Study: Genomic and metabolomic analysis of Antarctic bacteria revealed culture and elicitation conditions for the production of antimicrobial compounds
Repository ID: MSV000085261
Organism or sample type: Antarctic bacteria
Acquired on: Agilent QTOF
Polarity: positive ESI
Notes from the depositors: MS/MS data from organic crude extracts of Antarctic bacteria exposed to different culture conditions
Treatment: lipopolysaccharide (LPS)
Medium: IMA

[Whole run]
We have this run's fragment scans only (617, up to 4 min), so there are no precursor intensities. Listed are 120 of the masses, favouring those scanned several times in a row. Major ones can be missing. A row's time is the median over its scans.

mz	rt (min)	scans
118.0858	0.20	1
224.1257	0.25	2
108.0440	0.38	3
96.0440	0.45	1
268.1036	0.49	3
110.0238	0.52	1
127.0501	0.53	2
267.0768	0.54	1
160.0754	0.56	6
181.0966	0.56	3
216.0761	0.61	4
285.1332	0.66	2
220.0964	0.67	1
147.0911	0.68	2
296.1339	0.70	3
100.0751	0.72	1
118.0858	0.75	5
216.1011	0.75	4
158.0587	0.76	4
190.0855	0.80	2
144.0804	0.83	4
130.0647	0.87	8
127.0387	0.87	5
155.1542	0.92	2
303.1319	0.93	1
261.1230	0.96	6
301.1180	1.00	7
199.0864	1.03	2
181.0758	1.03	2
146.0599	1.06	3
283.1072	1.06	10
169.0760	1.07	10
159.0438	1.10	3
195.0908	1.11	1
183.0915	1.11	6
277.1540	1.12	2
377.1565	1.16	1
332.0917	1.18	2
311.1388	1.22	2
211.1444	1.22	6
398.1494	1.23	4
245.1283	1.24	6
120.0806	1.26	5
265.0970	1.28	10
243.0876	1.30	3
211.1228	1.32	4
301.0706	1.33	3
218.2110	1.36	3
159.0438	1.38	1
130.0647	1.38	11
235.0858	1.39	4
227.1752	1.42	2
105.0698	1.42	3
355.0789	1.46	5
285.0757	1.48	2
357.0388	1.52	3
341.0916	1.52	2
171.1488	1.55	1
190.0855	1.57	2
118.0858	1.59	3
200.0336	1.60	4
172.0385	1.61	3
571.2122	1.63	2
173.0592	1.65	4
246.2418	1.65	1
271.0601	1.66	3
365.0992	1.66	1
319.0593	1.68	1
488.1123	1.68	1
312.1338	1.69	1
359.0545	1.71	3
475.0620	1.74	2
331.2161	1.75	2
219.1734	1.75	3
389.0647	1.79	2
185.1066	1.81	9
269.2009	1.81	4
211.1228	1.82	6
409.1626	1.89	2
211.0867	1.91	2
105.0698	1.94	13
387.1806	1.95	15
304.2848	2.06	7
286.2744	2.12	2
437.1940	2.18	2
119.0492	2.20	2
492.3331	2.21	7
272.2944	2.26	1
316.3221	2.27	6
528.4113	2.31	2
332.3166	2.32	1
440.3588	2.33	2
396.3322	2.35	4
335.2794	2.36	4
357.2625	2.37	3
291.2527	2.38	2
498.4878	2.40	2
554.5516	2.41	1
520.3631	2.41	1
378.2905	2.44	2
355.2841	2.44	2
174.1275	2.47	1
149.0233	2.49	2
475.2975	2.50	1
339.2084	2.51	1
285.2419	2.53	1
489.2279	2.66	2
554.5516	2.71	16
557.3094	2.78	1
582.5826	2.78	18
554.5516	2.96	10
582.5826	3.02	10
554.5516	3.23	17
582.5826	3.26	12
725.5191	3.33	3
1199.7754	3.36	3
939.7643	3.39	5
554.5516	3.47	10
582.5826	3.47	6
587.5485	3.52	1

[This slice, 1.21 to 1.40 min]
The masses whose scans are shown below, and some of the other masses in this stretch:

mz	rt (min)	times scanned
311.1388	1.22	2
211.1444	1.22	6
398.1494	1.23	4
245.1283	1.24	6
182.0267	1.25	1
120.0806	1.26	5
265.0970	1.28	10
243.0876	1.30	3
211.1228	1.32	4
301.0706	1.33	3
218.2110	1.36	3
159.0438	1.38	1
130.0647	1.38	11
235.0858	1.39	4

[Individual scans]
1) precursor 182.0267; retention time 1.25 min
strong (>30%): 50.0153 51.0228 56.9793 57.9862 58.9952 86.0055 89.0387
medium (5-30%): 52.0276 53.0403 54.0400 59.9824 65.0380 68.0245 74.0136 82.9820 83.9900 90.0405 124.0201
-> Best ion formula, uncertain: C8H8NO2S+.
Assigned peaks:
- 51.0228 C4H3+
- 56.9793 C2HS+
- 58.9952 C2H3S+
- 65.0380 C5H5+
- 83.9900 C3H2NS+ loss of C5H6O2
- 86.0055 C3H4NS+ loss of C5H4O2
- 89.0387 C7H5+ loss of CH3NO2S
- 124.0201 C6H6NS+ loss of C2H2O2

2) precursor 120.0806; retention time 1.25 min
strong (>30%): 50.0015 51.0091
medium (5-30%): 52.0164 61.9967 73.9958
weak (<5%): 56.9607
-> The ion is C8H10N+.
Assigned peaks:
- 50.0015 C3N+ loss of C5H10
- 52.0164 C3H2N+ loss of C5H8

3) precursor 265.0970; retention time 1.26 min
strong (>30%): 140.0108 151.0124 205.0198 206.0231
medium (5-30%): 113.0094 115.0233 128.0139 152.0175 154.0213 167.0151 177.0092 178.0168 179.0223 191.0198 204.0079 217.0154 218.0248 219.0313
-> The ion is C16H13N2O2+. A better scan would help confirm this. Much of the strong signal is not assigned to this ion.

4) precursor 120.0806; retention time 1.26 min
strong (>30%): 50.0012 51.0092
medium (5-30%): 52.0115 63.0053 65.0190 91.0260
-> The ion is C8H10N+.
Assigned peaks:
- 50.0012 C3N+ loss of C5H10

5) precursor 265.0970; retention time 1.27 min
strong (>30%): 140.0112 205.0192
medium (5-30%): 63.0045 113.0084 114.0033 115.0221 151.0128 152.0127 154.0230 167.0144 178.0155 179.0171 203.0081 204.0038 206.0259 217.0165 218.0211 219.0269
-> Best ion formula, uncertain: C16H13N2O2+. A better scan would help confirm this. Much of the strong signal is not assigned to this ion.

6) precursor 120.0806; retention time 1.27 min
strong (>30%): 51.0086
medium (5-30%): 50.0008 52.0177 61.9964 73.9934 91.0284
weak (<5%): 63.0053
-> The ion is C8H10N+.
Assigned peaks:
- 50.0008 C3N+ loss of C5H10
- 52.0177 C3H2N+ loss of C5H8

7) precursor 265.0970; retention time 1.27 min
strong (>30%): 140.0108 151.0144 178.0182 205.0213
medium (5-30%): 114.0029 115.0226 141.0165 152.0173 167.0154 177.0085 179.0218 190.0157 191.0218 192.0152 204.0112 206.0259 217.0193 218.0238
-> Best ion formula, uncertain: C16H13N2O2+. A better scan would help confirm this. Much of the strong signal is not assigned to this ion.

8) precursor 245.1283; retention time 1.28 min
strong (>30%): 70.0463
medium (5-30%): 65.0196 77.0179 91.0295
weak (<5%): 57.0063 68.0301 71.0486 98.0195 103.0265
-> Best ion formula, uncertain: C14H17N2O2+. A better scan would help confirm this. Much of the strong signal is not assigned to this ion.

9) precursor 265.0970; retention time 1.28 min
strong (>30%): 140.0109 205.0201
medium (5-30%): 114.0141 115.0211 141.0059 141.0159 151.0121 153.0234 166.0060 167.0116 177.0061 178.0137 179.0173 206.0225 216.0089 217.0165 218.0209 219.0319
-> The ion is C16H13N2O2+. A better scan would help confirm this. Much of the strong signal is not assigned to this ion.

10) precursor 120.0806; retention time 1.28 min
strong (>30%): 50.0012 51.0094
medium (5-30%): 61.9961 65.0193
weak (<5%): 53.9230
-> The ion is C8H10N+.
Assigned peaks:
- 50.0012 C3N+ loss of C5H10

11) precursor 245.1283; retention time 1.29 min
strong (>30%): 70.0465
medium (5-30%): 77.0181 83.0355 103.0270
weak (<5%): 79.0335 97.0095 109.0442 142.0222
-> Best ion formula, uncertain: C14H17N2O2+. A better scan would help confirm this. Much of the strong signal is not assigned to this ion.

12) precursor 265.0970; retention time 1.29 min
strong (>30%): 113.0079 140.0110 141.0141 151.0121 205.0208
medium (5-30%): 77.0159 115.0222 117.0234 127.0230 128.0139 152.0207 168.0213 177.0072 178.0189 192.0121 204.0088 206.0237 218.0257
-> Best ion formula, uncertain: C16H13N2O2+. A better scan would help confirm this. Much of the strong signal is not assigned to this ion.

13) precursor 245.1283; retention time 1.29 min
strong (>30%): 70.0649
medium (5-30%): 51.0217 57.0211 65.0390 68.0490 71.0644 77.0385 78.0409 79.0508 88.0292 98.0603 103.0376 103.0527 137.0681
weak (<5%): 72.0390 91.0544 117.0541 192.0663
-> [M+H]+ of C14H16N2O2; a weak lead is cyclo(L-Phe-D-Pro), O=C1NC(Cc2ccccc2)C(=O)N2CCCC12 or something close to it.
Assigned peaks:
- 51.0217 C4H3+
- 65.0390 C5H5+
- 68.0490 C4H6N+
- 70.0649 C4H8N+
- 77.0385 C6H5+
- 91.0544 C7H7+
- 98.0603 C5H8NO+
- 103.0527 C8H7+

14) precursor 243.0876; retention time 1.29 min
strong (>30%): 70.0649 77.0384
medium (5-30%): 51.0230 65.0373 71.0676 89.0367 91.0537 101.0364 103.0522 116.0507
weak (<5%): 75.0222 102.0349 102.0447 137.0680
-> Level 3: C12H10N4O2 | [M+H]+ | lumichrome or isomer | Cc1cc2nc3[nH]c(=O)[nH]c(=O)c3nc2cc1C. (Organoheterocyclic compounds / Pteridines and derivatives).
Assigned peaks:
- 51.0230 C4H3+
- 65.0373 C5H5+
- 77.0384 C6H5+
- 89.0367 C7H5+
- 91.0537 C7H7+
- 102.0349 C7H4N+
- 116.0507 C8H6N+

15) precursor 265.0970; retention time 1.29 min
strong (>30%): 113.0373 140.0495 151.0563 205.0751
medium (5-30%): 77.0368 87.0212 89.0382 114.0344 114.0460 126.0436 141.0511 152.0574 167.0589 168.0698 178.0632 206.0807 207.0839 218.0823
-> Likely formula C16H12N2O2 ([M+H]+, ion C16H13N2O2+).
Chance of each structure for C16H12N2O2 [M+H]+:
- Perlolyrine, OCc1ccc(-c2nccc3c2[nH]c2ccccc23)o1 21%
- 2-(1H-indolizino[8,7-b]indol-2-yl)acetic acid, O=C(O)CC1=Cn2ccc3c4ccccc4nc-3c2C1 7%
- [2-(9H-pyrido[3,4-b]indol-1-yl)furan-3-yl]methanol, OCc1ccoc1-c1nccc2c1[nH]c1ccccc12 3%
- none of these 69%
Assigned peaks:
- 77.0368 C6H5+
- 89.0382 C7H5+
- 113.0373 C9H5+
- 140.0495 C10H6N+
- 167.0589 C11H7N2+ loss of C5H6O2
- 178.0632 C13H8N+ loss of C3H5NO2
- 205.0751 C14H9N2+ loss of C2H4O2

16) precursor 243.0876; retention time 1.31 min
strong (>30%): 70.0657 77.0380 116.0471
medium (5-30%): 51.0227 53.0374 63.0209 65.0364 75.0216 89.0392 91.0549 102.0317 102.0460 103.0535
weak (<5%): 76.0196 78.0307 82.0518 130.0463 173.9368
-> Best structure, with high confidence: lumichrome, Cc1cc2nc3[nH]c(=O)[nH]c(=O)c3nc2cc1C (C12H10N4O2, [M+H]+). Class: Pteridines and derivatives.
Chance of each structure for C12H10N4O2 [M+H]+:
- lumichrome, Cc1cc2nc3[nH]c(=O)[nH]c(=O)c3nc2cc1C 96%
- none of these 4%
Assigned peaks:
- 51.0227 C4H3+
- 53.0374 C4H5+
- 77.0380 C6H5+ phenyl
- 89.0392 C7H5+
- 91.0549 C7H7+
- 103.0535 C8H7+

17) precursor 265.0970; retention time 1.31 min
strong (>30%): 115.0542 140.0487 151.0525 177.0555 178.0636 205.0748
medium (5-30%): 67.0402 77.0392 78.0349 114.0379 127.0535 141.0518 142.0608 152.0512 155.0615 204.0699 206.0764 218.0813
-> Likely formula C16H12N2O2 ([M+H]+, ion C16H13N2O2+).
Chance of each structure for C16H12N2O2 [M+H]+:
- Perlolyrine, OCc1ccc(-c2nccc3c2[nH]c2ccccc23)o1 21%
- 2-(1H-indolizino[8,7-b]indol-2-yl)acetic acid, O=C(O)CC1=Cn2ccc3c4ccccc4nc-3c2C1 7%
- [2-(9H-pyrido[3,4-b]indol-1-yl)furan-3-yl]methanol, OCc1ccoc1-c1nccc2c1[nH]c1ccccc12 3%
- none of these 69%
Assigned peaks:
- 77.0392 C6H5+
- 78.0349 C5H4N+
- 115.0542 C9H7+
- 127.0535 C10H7+
- 140.0487 C10H6N+
- 151.0525 C12H7+
- 155.0615 C10H7N2+
- 178.0636 C13H8N+ loss of C3H5NO2
- 205.0748 C14H9N2+ loss of C2H4O2

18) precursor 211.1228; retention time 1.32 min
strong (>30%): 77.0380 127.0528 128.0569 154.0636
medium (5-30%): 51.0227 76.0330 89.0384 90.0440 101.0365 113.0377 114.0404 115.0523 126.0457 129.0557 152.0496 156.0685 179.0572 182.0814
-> Likely formula C14H14N2 ([M+H]+, ion C14H15N2+).
Chance of each structure for C14H14N2 [M+H]+:
- 1-propyl-9H-pyrido[3,4-b]indole, CCCc1nccc2c1[nH]c1ccccc12 41%
- none of these 59%
Assigned peaks:
- 51.0227 C4H3+
- 77.0380 C6H5+
- 89.0384 C7H5+
- 113.0377 C9H5+ loss of C5H10N2
- 115.0523 C9H7+ loss of C5H8N2
- 127.0528 C10H7+ loss of C4H8N2
- 152.0496 C11H6N+ loss of C3H9N
- 154.0636 C11H8N+ loss of C3H7N

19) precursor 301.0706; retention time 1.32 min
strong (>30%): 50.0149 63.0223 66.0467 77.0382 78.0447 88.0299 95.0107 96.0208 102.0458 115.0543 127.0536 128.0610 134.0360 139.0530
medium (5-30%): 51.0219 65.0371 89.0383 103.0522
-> The ion is C16H13O6+.
Assigned peaks:
- 51.0219 C4H3+
- 63.0223 C5H3+
- 65.0371 C5H5+
- 77.0382 C6H5+
- 89.0383 C7H5+
- 115.0543 C9H7+
- 127.0536 C10H7+
- 139.0530 C11H7+

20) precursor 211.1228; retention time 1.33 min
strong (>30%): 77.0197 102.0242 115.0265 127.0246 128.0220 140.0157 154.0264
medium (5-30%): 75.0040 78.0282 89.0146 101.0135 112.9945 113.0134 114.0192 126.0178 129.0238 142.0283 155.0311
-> The ion is C14H15N2+. A better scan would help confirm this. Much of the strong signal is not assigned to this ion.

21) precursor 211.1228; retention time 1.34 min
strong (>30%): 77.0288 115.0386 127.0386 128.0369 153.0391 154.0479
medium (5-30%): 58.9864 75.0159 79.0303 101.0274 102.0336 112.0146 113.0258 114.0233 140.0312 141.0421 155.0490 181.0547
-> Best ion formula, uncertain: C14H15N2+. A better scan would help confirm this. Much of the strong signal is not assigned to this ion.

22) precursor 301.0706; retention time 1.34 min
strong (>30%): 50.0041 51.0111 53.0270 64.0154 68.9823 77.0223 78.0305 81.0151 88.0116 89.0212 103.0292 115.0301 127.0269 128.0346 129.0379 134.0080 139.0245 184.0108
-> The ion is C16H13O6+. A better scan would help confirm this. Much of the strong signal is not assigned to this ion.

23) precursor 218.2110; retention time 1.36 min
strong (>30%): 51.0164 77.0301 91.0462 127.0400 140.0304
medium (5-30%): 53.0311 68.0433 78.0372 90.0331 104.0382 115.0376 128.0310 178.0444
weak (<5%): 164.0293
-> Best ion formula, uncertain: C12H28NO2+. A better scan would help confirm this. Much of the strong signal is not assigned to this ion.

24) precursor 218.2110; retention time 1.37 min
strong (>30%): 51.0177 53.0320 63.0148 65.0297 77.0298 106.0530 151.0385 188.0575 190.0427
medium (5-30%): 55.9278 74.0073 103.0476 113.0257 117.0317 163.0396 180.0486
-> Best ion formula, uncertain: C12H28NO2+. A better scan would help confirm this. Much of the strong signal is not assigned to this ion.

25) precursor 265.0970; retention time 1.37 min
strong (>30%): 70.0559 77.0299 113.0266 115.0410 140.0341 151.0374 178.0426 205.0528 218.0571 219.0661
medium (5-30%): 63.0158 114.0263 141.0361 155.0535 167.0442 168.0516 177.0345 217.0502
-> The ion is C16H13N2O2+. A better scan would help confirm this. Much of the strong signal is not assigned to this ion.

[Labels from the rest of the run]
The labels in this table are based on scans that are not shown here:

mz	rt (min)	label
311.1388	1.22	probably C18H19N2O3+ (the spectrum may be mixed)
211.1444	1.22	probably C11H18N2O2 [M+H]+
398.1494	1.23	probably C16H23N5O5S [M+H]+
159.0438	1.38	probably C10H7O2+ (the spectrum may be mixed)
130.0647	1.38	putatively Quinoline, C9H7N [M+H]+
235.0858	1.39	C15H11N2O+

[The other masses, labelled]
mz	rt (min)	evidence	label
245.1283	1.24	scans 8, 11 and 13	tentatively cyclo(L-Phe-D-Pro) or an isomer, C14H16N2O2 [M+H]+
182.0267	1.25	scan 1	tentatively C8H8NO2S+
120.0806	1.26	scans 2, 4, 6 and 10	C8H10N+
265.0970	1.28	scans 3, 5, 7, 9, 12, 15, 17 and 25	probably C16H12N2O2 [M+H]+
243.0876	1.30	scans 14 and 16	lumichrome, C12H10N4O2 [M+H]+
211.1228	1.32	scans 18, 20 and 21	probably C14H14N2 [M+H]+
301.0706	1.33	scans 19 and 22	C16H13O6+
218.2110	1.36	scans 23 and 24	tentatively C12H28NO2+ (the spectrum may be mixed)